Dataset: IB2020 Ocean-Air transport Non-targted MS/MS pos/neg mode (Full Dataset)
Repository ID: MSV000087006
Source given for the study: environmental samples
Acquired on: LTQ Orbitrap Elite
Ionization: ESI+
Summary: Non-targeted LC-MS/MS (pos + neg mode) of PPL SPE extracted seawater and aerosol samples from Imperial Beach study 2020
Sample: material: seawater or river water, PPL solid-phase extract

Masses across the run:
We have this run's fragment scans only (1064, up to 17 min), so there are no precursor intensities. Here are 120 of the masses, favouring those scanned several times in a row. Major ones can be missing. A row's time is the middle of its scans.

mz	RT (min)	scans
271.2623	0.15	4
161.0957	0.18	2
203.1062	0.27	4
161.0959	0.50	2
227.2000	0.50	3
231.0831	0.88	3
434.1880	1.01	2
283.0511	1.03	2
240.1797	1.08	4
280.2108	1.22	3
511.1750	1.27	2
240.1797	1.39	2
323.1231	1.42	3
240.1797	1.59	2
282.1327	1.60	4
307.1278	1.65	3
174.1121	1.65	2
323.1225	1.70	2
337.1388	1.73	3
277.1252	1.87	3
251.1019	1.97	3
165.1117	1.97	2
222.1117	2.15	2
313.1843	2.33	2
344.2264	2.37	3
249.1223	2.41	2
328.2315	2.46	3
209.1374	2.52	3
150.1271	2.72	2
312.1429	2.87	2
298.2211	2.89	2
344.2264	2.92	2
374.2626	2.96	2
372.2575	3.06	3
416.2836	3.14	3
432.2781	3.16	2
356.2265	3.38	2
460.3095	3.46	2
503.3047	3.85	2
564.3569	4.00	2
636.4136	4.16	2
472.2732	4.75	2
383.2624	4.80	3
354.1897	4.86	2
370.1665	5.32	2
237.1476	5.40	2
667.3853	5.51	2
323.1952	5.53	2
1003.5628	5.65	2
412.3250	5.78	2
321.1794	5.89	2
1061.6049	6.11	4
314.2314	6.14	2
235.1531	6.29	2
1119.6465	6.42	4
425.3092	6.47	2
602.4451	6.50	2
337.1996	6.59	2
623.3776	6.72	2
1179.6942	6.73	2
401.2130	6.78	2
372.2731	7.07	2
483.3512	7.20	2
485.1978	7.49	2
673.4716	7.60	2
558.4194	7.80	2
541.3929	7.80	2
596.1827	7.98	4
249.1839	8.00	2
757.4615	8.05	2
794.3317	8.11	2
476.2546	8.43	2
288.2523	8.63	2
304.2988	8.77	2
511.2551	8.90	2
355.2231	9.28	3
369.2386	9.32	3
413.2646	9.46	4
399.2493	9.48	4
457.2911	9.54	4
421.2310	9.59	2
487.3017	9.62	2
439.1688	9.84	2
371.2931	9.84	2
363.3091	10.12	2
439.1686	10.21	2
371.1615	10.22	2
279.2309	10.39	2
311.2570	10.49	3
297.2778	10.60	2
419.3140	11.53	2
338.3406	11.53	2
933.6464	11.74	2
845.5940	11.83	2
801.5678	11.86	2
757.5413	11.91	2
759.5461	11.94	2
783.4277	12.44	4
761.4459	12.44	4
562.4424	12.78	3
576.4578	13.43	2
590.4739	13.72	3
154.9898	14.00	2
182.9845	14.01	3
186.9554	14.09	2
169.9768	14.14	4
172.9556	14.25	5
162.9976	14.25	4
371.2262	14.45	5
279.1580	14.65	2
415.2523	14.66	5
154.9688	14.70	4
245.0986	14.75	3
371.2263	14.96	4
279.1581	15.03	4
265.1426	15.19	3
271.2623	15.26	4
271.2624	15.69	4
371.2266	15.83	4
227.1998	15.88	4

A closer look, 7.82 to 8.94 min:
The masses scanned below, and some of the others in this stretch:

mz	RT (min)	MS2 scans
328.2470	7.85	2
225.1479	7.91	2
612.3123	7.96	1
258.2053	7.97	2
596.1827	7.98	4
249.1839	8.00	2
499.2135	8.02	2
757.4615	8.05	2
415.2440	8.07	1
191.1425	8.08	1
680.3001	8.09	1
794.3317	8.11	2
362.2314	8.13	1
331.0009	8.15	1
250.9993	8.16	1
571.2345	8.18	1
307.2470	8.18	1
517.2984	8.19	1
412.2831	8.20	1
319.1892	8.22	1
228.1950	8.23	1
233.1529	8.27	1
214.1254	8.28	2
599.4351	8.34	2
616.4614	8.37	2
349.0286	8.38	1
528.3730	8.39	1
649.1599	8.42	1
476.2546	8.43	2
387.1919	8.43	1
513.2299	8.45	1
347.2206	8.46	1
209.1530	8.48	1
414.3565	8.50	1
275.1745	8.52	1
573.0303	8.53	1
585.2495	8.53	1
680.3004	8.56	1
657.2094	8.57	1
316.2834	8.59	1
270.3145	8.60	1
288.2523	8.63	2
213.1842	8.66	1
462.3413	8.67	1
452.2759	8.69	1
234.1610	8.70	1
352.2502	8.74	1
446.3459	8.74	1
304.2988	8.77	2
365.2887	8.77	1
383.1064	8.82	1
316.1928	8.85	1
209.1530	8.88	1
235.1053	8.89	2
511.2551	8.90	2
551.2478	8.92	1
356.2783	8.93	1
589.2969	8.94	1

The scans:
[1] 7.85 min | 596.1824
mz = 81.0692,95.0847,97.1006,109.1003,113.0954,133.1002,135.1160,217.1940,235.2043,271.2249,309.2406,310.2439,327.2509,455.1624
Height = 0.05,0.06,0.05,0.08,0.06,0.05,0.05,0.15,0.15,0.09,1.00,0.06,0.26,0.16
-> Losses from the precursor: C2H8NO4P to 455.1624. Small ions: 135.1160 C10H15+, 113.0954 C7H13O+, 109.1003 C8H13+, 95.0847 C7H11+.

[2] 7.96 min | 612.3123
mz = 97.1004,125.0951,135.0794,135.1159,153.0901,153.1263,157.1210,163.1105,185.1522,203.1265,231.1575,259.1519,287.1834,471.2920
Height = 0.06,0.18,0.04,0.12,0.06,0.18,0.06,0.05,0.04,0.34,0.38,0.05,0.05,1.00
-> Losses from the precursor: C2H8NO4P to 471.2920. Small ions: 163.1105 C11H15O+, 157.1210 C9H17O2+, 153.1263 C10H17O+, 153.0901 C9H13O2+, 135.1159 C10H15+, 125.0951 C8H13O+, 97.1004 C7H13+.

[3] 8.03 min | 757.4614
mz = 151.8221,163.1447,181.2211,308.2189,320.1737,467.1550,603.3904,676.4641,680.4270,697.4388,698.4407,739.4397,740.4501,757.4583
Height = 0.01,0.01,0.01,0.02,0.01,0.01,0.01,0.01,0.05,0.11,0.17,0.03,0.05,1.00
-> Best ion formula, uncertain: C42H65N2O10+. A better scan would help confirm this.

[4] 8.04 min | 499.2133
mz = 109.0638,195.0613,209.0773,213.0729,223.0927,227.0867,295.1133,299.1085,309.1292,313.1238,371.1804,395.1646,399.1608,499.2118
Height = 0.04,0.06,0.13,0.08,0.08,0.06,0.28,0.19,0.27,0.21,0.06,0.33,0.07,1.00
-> C22H36NaO11+; most likely C22H36O11 as [M+Na]+. No structure assigned. Estimated probability 0.94.
Peaks:
- 499.2118 C22H36NaO11+ (precursor)
- 399.1608 C19H27O9+
- 395.1646 C18H28NaO8+ loss of C4H8O3
- 313.1238 C13H22NaO7+ loss of C9H14O4
- 309.1292 C14H22NaO6+ loss of C8H14O5
- 299.1085 C12H20NaO7+
- 295.1133 C13H20NaO6+
- 227.0867 C9H16NaO5+
- 223.0927 C10H16NaO4+
- 209.0773 C9H14NaO4+
- 195.0613 C8H12NaO4+
- 109.0638 C7H9O+

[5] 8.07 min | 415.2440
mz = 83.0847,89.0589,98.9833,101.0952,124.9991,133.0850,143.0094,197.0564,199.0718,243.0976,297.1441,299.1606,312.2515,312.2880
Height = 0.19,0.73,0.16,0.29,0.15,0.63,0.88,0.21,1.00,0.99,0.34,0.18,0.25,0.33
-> C18H40O8P+; most likely C18H39O8P as [M+H]+. No structure assigned. Estimated probability 0.98.
Peaks:
- 297.1441 C12H26O6P+ loss of C6H14O2
- 243.0976 C8H20O6P+ loss of C10H20O2
- 199.0718 C6H16O5P+
- 197.0564 C6H14O5P+
- 143.0094 C2H8O5P+
- 133.0850 C6H13O3+
- 124.9991 C2H6O4P+
- 101.0952 C6H13O+
- 98.9833 H4O4P+
- 89.0589 C4H9O2+
- 83.0847 C6H11+
Possible structures for C18H39O8P [M+H]+ (probability):
- bis(2-butoxyethyl) 2-(3-hydroxybutoxy)ethyl phosphate, CCCCOCCOP(=O)(OCCOCCCC)OCCOCCC(C)O 24%
- bis(2-butoxyethyl) 2-(4-hydroxybutoxy)ethyl phosphate, CCCCOCCOP(=O)(OCCOCCCC)OCCOCCCCO 10%
- bis(2-butoxyethyl) 2-(2-hydroxybutoxy)ethyl phosphate, CCCCOCCOP(=O)(OCCOCCCC)OCCOCC(O)CC (in silico) 5%
- something else 61%

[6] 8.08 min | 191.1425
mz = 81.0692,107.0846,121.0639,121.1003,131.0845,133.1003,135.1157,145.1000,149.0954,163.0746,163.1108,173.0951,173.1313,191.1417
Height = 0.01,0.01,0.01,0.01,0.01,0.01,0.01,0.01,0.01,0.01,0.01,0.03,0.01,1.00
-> Composition C13H19O+; not identified further. Estimated probability 0.99.
Peaks:
- 191.1417 C13H19O+ (precursor)
- 173.1313 C13H17+ loss of H2O
- 163.1108 C11H15O+ loss of C2H4
- 149.0954 C10H13O+ loss of C3H6
- 145.1000 C11H13+ loss of C2H6O
- 135.1157 C10H15+ loss of C3H4O
- 133.1003 C10H13+ loss of C3H6O
- 131.0845 C10H11+ loss of C3H8O
- 121.1003 C9H13+ loss of C4H6O
- 121.0639 C8H9O+ loss of C5H10
- 107.0846 C8H11+ loss of C5H8O
- 81.0692 C6H9+ loss of C7H10O

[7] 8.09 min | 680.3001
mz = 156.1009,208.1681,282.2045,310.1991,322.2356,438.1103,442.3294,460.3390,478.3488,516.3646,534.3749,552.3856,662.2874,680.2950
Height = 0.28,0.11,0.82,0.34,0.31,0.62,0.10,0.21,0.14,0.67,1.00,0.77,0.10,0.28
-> Losses from the precursor: H2O to 662.2874. Small ions: 156.1009 C8H14NO2+.

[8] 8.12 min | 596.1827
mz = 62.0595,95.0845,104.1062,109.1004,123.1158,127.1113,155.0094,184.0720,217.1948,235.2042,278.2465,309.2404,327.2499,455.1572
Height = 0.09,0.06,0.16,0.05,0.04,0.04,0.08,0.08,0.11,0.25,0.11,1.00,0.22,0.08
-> Small ions: 104.1062 C5H14NO+, 95.0845 C7H11+, 62.0595 C2H8NO+. Commonly read as 104.1062 (choline), though other structures fit.

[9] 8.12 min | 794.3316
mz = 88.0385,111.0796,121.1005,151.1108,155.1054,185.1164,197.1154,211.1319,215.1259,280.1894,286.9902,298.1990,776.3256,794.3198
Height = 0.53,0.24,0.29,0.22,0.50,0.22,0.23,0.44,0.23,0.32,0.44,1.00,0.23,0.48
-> Small ions: 155.1054 C9H15O2+, 151.1108 C10H15O+, 121.1005 C9H13+, 111.0796 C7H11O+, 88.0385 C3H6NO2+.

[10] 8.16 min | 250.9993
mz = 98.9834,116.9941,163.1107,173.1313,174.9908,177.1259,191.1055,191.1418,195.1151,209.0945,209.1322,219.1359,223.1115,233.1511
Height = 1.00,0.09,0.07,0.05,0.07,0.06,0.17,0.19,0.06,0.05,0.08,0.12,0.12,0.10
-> Best ion formula, uncertain: C6H14Cl2O4P+. Estimated probability 0.50.
Possible structures for C6H13Cl2O4P [M+H]+ (probability):
- Bis-(1-chloro-2-propyl) phosphate, CC(CCl)OP(=O)(O)OC(C)CCl 21%
- something else 79%

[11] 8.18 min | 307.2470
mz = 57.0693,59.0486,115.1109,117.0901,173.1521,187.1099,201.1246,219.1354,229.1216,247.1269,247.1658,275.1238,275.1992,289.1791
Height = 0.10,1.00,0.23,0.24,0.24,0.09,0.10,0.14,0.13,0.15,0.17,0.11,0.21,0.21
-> C16H35O5+; most likely C16H34O5 as [M+H]+. No structure assigned. Estimated probability 0.94. Class: Organooxygen compounds.
Peaks:
- 173.1521 C10H21O2+ loss of C6H14O3
- 117.0901 C6H13O2+ loss of C10H22O3
- 115.1109 C7H15O+ loss of C9H20O4
- 59.0486 C3H7O+
- 57.0693 C4H9+
Possible structures for C16H34O5 [M+H]+ (probability):
- 3-[3-[3-(3-butoxypropoxy)propoxy]propoxy]propan-1-ol, CCCCOCCCOCCCOCCCOCCCO 22%
- CCCCOCC(C)OCC(C)OCC(C)OCC(C)O 13%
- something else 65%

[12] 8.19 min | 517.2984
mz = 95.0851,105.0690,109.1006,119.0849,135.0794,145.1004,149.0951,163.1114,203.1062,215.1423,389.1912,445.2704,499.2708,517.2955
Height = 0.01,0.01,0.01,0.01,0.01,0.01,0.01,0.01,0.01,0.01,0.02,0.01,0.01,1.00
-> Best ion formula, uncertain: C26H45O10+. This ion alone may not settle the call. Estimated probability 0.59.
Peaks:
- 517.2955 C26H45O10+ (precursor)
- 215.1423 C15H19O+
- 163.1114 C11H15O+
- 149.0951 C10H13O+
- 145.1004 C11H13+
- 135.0794 C9H11O+
- 119.0849 C9H11+
- 109.1006 C8H13+
- 105.0690 C8H9+
- 95.0851 C7H11+

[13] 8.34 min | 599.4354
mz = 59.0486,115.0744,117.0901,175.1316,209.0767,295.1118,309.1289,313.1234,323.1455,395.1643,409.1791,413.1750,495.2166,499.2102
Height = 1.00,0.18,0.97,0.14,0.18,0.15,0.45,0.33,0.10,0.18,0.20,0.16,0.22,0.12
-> Likely PPG (10), CC(O)COC(C)COC(C)COC(C)COC(C)COC(C)COC(C)COC(C)COC(C)COC(C)CO or a close isomer (C30H62O11, [M+H]+). Estimated probability 0.88. Class: Organooxygen compounds.
Peaks:
- 175.1316 C9H19O3+
- 117.0901 C6H13O2+
- 115.0744 C6H11O2+
- 59.0486 C3H7O+
Possible structures for C30H62O11 [M+H]+ (probability):
- PPG (10), CC(O)COC(C)COC(C)COC(C)COC(C)COC(C)COC(C)COC(C)COC(C)COC(C)CO 33%
- something else 67%

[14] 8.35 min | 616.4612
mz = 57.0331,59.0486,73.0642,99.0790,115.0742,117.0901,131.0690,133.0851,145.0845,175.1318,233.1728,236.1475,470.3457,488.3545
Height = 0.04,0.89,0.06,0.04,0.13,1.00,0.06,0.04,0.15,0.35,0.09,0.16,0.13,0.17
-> Likely PPG (10), CC(O)COC(C)COC(C)COC(C)COC(C)COC(C)COC(C)COC(C)COC(C)COC(C)CO (C30H62O11, [M+NH4]+). Estimated probability 0.86.
Peaks:
- 236.1475 C10H22NO5+
- 233.1728 C12H25O4+
- 175.1318 C9H19O3+
- 145.0845 C7H13O3+
- 131.0690 C6H11O3+
- 117.0901 C6H13O2+
- 115.0742 C6H11O2+
- 99.0790 C6H11O+
- 73.0642 C4H9O+
- 59.0486 C3H7O+
Possible structures for C30H62O11 [M+NH4]+ (probability):
- PPG (10), CC(O)COC(C)COC(C)COC(C)COC(C)COC(C)COC(C)COC(C)COC(C)COC(C)CO 86%
- CC(O)COC(C)COC(C)COC(C)COC(C)COCC(C)OCC(C)OCC(C)OCC(C)OCC(C)O 4%
- something else 10%

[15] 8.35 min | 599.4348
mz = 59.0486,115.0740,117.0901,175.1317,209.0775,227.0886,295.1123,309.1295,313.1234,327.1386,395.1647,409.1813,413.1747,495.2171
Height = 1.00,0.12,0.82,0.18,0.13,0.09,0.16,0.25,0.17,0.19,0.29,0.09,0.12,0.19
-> Likely PPG (10), CC(O)COC(C)COC(C)COC(C)COC(C)COC(C)COC(C)COC(C)COC(C)COC(C)CO or a close isomer (C30H62O11, [M+H]+). Estimated probability 0.87. Class: Organooxygen compounds.
Peaks:
- 227.0886 C11H15O5+
- 175.1317 C9H19O3+
- 117.0901 C6H13O2+
- 115.0740 C6H11O2+
- 59.0486 C3H7O+
Possible structures for C30H62O11 [M+H]+ (probability):
- PPG (10), CC(O)COC(C)COC(C)COC(C)COC(C)COC(C)COC(C)COC(C)COC(C)COC(C)CO 33%
- something else 67%

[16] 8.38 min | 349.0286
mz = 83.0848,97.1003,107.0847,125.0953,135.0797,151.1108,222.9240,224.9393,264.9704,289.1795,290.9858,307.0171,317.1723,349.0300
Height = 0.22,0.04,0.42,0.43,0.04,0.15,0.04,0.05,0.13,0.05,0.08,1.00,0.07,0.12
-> Losses from the precursor: C2H2O to 307.0171. Small ions: 125.0953 C8H13O+, 107.0847 C8H11+, 83.0848 C6H11+. Ranked ion formulas (unconfirmed): C10H15NaO10P+, score 0.08.

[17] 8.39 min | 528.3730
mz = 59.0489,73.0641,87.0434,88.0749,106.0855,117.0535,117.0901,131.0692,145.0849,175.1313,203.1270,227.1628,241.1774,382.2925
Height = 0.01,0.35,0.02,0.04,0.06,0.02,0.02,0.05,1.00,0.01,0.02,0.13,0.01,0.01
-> C25H54NO10+; most likely C25H50O10 as [M+NH4]+. No structure assigned. Estimated probability 0.82.
Peaks:
- 227.1628 C13H23O3+
- 145.0849 C7H13O3+
- 131.0692 C6H11O3+
- 73.0641 C4H9O+

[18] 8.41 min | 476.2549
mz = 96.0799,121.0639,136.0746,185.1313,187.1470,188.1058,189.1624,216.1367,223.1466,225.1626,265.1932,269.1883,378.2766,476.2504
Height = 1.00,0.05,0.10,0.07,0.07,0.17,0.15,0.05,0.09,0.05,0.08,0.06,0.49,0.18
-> Losses from the precursor: H3PO4 to 378.2766. Small ions: 136.0746 C8H10NO+, 96.0799 C6H10N+. Ranked ion formulas (unconfirmed): C26H39NO5P+, score 0.09.

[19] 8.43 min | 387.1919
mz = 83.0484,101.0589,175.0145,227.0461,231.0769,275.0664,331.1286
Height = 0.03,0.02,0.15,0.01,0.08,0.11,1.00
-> Best ion formula, uncertain: C21H32KO4+. This ion alone may not settle the call. Estimated probability 0.76.
Peaks:
- 331.1286 C17H24KO4+ loss of C4H8
- 275.0664 C13H16KO4+ loss of C8H16
- 231.0769 C12H16KO2+ loss of C9H16O2
- 175.0145 C8H8KO2+

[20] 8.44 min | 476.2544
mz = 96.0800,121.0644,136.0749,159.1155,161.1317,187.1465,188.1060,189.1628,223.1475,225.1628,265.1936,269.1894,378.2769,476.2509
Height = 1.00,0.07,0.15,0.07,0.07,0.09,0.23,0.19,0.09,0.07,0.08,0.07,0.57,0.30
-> Losses from the precursor: H3PO4 to 378.2769. Small ions: 159.1155 C12H15+, 136.0749 C8H10NO+, 96.0800 C6H10N+. Commonly read as 136.0749 (tyrosine immonium), though other structures fit.

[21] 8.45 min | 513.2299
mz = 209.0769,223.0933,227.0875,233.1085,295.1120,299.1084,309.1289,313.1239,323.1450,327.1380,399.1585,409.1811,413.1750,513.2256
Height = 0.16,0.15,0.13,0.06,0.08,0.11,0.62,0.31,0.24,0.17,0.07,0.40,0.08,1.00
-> C23H38NaO11+; most likely C23H38O11 as [M+Na]+. No structure assigned. Estimated probability 0.91.
Peaks:
- 513.2256 C23H38NaO11+ (precursor)
- 413.1750 C18H30NaO9+ loss of C5H8O2
- 409.1811 C19H30NaO8+ loss of C4H8O3
- 399.1585 C17H28NaO9+ loss of C6H10O2
- 327.1380 C14H24NaO7+ loss of C9H14O4
- 313.1239 C13H22NaO7+
- 309.1289 C14H22NaO6+
- 299.1084 C12H20NaO7+
- 295.1120 C13H20NaO6+
- 227.0875 C9H16NaO5+
- 209.0769 C9H14NaO4+

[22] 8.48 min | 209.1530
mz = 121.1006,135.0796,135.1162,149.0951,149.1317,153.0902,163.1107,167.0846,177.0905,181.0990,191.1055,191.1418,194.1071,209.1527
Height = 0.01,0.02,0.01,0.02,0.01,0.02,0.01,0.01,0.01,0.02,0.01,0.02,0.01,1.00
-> C13H21O2+; most likely C13H20O2 as [M+H]+. No structure assigned. Estimated probability 0.82.
Peaks:
- 209.1527 C13H21O2+ (precursor)
- 191.1418 C13H19O+ loss of H2O
- 163.1107 C11H15O+ loss of C2H6O
- 153.0902 C9H13O2+ loss of C4H8
- 149.1317 C11H17+ loss of C2H4O2
- 149.0951 C10H13O+ loss of C3H8O
- 135.1162 C10H15+ loss of C3H6O2
- 135.0796 C9H11O+ loss of C4H10O
- 121.1006 C9H13+ loss of C4H8O2

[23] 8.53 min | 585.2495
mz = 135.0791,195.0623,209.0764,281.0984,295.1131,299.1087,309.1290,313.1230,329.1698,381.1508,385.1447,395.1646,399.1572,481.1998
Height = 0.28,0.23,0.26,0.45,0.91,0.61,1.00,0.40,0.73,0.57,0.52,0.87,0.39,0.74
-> C26H42NaO13+; most likely C26H42O13 as [M+Na]+. No structure assigned. Estimated probability 0.91. Class: Carboxylic acids and derivatives.
Peaks:
- 481.1998 C22H34NaO10+ loss of C4H8O3
- 395.1646 C18H28NaO8+ loss of C8H14O5
- 385.1447 C16H26NaO9+
- 381.1508 C19H25O8+
- 329.1698 C18H26NaO4+
- 313.1230 C13H22NaO7+
- 309.1290 C14H22NaO6+
- 299.1087 C12H20NaO7+
- 295.1131 C13H20NaO6+
- 209.0764 C9H14NaO4+
- 135.0791 C9H11O+

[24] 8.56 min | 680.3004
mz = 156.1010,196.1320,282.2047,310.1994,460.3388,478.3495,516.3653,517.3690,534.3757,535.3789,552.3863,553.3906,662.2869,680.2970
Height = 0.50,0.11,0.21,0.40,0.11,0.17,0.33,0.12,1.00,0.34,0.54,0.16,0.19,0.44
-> Losses from the precursor: H2O to 662.2869. Small ions: 156.1010 C8H14NO2+.

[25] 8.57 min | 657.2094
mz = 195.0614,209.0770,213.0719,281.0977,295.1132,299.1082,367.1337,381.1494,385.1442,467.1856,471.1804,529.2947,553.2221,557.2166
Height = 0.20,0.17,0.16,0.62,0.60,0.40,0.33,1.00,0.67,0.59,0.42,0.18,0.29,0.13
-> Ranked ion formulas (unconfirmed): C26H38N2NaO16+, score 0.10.

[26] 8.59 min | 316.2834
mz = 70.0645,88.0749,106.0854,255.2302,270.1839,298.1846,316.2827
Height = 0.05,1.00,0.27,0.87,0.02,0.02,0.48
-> Likely N,N-bis(2-hydroxyethyl)tetradecanamide, CCCCCCCCCCCCCC(=O)N(CCO)CCO or a close isomer (C18H37NO3, [M+H]+). Estimated probability 0.71. Class: Fatty Acyls.
Peaks:
- 316.2827 C18H38NO3+ (precursor)
- 255.2302 C16H31O2+ loss of C2H7NO
- 106.0854 C4H12NO2+
- 88.0749 C4H10NO+
- 70.0645 C4H8N+

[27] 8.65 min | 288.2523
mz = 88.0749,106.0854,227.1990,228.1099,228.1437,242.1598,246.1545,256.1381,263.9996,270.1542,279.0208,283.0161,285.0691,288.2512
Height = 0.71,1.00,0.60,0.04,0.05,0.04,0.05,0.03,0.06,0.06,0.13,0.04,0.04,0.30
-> Tentatively Lauryl diethanolamide, CCCCCCCCCCCC(=O)N(CCO)CCO or a related isomer (C16H33NO3, [M+H]+). A better scan would help confirm this. Estimated probability 0.54.
Peaks:
- 288.2512 C16H34NO3+ (precursor)
- 227.1990 C14H27O2+ loss of C2H7NO
- 106.0854 C4H12NO2+ loss of C12H22O
- 88.0749 C4H10NO+

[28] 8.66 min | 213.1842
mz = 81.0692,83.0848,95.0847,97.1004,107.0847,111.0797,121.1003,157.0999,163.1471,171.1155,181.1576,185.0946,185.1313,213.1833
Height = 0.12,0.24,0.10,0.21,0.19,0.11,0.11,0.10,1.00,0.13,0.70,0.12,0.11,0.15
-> Composition C13H25O2+; not identified further. Estimated probability 1.00.
Peaks:
- 213.1833 C13H25O2+ (precursor)
- 181.1576 C12H21O+ loss of CH4O
- 163.1471 C12H19+
- 111.0797 C7H11O+ loss of C6H14O
- 107.0847 C8H11+
- 97.1004 C7H13+ loss of C6H12O2
- 95.0847 C7H11+ loss of C6H14O2
- 83.0848 C6H11+ loss of C7H14O2
- 81.0692 C6H9+ loss of C7H16O2
Possible structures for C13H26O3 [M+H-H2O]+ (probability):
- methyl 5-hydroxydodecanoate, CCCCCCCC(O)CCCC(=O)OC 7%
- methyl 10-hydroxydodecanoate, CCC(O)CCCCCCCCC(=O)OC 5%
- methyl 4-hydroxydodecanoate, CCCCCCCCC(O)CCC(=O)OC 3%
- something else 85%

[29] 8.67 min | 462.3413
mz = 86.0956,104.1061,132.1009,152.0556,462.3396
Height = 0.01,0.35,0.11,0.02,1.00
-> Tentatively LDGCC 14:0, CCCCCCCCCCCCCC(=O)OCC(O)COC(OCC[N+](C)(C)C)C(=O)[O-] or a related isomer (C24H47NO7, [M+H]+). Estimated probability 0.63.
Peaks:
- 462.3396 C24H48NO7+ (precursor)
- 132.1009 C6H14NO2+
- 104.1061 C5H14NO+

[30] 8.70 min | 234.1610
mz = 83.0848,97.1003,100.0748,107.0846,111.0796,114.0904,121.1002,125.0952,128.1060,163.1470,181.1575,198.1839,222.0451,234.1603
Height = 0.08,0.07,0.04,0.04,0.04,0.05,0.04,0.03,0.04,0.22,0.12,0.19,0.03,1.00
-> Best ion formula, uncertain: C12H25ClNO+. Estimated probability 0.79.
Peaks:
- 234.1603 C12H25ClNO+ (precursor)
- 198.1839 C12H24NO+ loss of HCl
- 128.1060 C7H14NO+ loss of C5H11Cl
- 125.0952 C8H13O+
- 121.1002 C9H13+
- 114.0904 C6H12NO+ loss of C6H13Cl
- 111.0796 C7H11O+
- 107.0846 C8H11+
- 100.0748 C5H10NO+ loss of C7H15Cl
- 97.1003 C7H13+ loss of C5H12ClNO
- 83.0848 C6H11+ loss of C6H14ClNO

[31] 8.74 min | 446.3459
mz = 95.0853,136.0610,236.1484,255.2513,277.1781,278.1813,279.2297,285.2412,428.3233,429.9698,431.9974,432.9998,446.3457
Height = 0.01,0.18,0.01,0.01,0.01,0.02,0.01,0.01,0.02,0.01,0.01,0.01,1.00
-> Composition C24H48NO6+; not identified further. A better scan would help confirm this.

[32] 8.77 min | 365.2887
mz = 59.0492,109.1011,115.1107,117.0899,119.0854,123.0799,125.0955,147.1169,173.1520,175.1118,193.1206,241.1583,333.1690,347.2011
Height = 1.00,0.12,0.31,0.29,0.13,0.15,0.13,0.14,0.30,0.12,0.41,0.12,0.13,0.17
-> Best ion formula, uncertain: C19H41O6+. Estimated probability 0.59.
Peaks:
- 193.1206 C12H17O2+
- 173.1520 C10H21O2+ loss of C9H20O4
- 125.0955 C8H13O+
- 123.0799 C8H11O+
- 119.0854 C9H11+
- 117.0899 C6H13O2+
- 115.1107 C7H15O+
- 109.1011 C8H13+
- 59.0492 C3H7O+
Possible structures for C19H40O6 [M+H]+ (probability):
- 5,8,11,14-tetramethyl-4,7,10,13,16-pentaoxaicosan-2-ol, CCCCOCC(C)OCC(C)OCC(C)OCC(C)OCC(C)O 19%
- CCCCOC(C)COC(C)COC(C)COC(C)COC(C)CO 4%
- something else 77%

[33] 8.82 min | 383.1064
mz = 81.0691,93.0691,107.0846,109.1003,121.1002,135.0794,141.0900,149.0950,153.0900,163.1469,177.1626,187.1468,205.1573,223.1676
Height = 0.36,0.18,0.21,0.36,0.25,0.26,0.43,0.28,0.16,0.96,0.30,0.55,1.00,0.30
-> Ranked ion formulas (unconfirmed): C18H24O5PS+, score 0.78. The first would be C18H23O5PS as [M+H]+. Under C18H24O5PS+: assigned ions: 205.1573 C14H21O+, 187.1468 C14H19+, 177.1626 C13H21+, 163.1469 C12H19+, 153.0900 C9H13O2+, 149.0950 C10H13O+, 141.0900 C8H13O2+, 135.0794 C9H11O+, 121.1002 C9H13+, 109.1003 C8H13+, 107.0846 C8H11+, 93.0691 C7H9+, 81.0691 C6H9+.

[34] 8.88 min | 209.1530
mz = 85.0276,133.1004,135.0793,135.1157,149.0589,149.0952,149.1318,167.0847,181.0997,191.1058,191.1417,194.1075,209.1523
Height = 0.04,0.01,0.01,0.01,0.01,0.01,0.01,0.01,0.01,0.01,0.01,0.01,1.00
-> C13H21O2+; most likely C13H20O2 as [M+H]+. No structure assigned. Estimated probability 0.85.
Peaks:
- 209.1523 C13H21O2+ (precursor)
- 191.1417 C13H19O+ loss of H2O
- 149.1318 C11H17+ loss of C2H4O2
- 149.0952 C10H13O+ loss of C3H8O
- 135.1157 C10H15+ loss of C3H6O2
- 135.0793 C9H11O+ loss of C4H10O
- 133.1004 C10H13+ loss of C3H8O2
- 85.0276 C4H5O2+ loss of C9H16

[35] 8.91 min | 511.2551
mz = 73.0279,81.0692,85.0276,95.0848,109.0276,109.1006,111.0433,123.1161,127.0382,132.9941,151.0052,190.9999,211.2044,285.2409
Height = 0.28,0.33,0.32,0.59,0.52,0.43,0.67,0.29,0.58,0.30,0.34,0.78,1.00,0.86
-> Tentatively the lipid SQMG 14:0 (C23H44O11S, [M+H-H2O]+). Estimated probability 0.50.
Peaks:
- 285.2409 C17H33O3+
- 211.2044 C14H27O+
- 190.9999 C6H7O5S+
- 151.0052 C4H7O4S+
- 132.9941 C4H5O3S+
- 127.0382 C6H7O3+
- 123.1161 C9H15+
- 111.0433 C6H7O2+
- 109.1006 C8H13+
- 109.0276 C6H5O2+
- 95.0848 C7H11+
- 85.0276 C4H5O2+
- 81.0692 C6H9+
- 73.0279 C3H5O2+

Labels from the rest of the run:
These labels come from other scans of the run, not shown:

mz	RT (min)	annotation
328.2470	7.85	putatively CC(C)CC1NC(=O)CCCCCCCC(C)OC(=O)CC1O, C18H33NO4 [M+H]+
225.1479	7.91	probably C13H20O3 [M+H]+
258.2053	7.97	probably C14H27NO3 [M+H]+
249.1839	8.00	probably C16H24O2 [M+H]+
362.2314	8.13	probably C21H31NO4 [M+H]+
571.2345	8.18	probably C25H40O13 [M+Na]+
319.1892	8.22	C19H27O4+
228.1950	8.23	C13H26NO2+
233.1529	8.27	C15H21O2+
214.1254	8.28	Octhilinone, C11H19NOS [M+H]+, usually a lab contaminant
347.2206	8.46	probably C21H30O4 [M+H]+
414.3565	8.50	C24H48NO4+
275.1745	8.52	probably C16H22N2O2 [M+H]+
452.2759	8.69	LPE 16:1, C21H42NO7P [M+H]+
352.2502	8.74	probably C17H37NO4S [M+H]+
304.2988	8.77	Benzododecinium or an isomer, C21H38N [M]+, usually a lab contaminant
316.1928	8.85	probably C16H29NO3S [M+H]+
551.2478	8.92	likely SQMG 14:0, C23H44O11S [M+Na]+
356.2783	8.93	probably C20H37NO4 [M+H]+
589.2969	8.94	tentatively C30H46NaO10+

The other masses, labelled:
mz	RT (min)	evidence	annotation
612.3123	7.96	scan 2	unknown
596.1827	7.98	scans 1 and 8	unknown
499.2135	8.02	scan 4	probably C22H36O11 [M+Na]+
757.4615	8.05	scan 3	tentatively C42H65N2O10+
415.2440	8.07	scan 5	probably C18H39O8P [M+H]+
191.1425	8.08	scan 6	C13H19O+
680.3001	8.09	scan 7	unknown
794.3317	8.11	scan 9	unknown
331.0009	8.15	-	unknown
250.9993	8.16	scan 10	tentatively C6H14Cl2O4P+
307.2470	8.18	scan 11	probably C16H34O5 [M+H]+
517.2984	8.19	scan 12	tentatively C26H45O10+
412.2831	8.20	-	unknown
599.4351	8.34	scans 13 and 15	likely PPG (10) or an isomer, C30H62O11 [M+H]+, usually a lab contaminant
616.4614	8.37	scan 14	likely PPG (10), C30H62O11 [M+NH4]+, usually a lab contaminant
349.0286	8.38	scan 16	unknown
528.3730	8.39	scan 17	probably C25H50O10 [M+NH4]+
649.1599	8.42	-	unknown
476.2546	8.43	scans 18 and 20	unknown
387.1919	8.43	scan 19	tentatively C21H32KO4+
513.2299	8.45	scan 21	probably C23H38O11 [M+Na]+
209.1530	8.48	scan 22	probably C13H20O2 [M+H]+
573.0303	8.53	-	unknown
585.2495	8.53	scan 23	probably C26H42O13 [M+Na]+
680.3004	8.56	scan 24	unknown
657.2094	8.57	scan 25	unknown
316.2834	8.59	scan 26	likely N,N-bis(2-hydroxyethyl)tetradecanamide or an isomer, C18H37NO3 [M+H]+, usually a lab contaminant
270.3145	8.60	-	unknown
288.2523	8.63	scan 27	tentatively Lauryl diethanolamide or an isomer, C16H33NO3 [M+H]+, usually a lab contaminant
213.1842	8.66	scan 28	C13H25O2+
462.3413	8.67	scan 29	tentatively LDGCC 14:0 or an isomer, C24H47NO7 [M+H]+
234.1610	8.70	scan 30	tentatively C12H25ClNO+
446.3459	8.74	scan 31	probably C24H48NO6+
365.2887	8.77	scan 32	tentatively C19H41O6+
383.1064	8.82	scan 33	unknown
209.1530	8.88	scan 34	probably C13H20O2 [M+H]+
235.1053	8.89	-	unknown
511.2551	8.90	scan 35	tentatively SQMG 14:0, C23H44O11S [M+H-H2O]+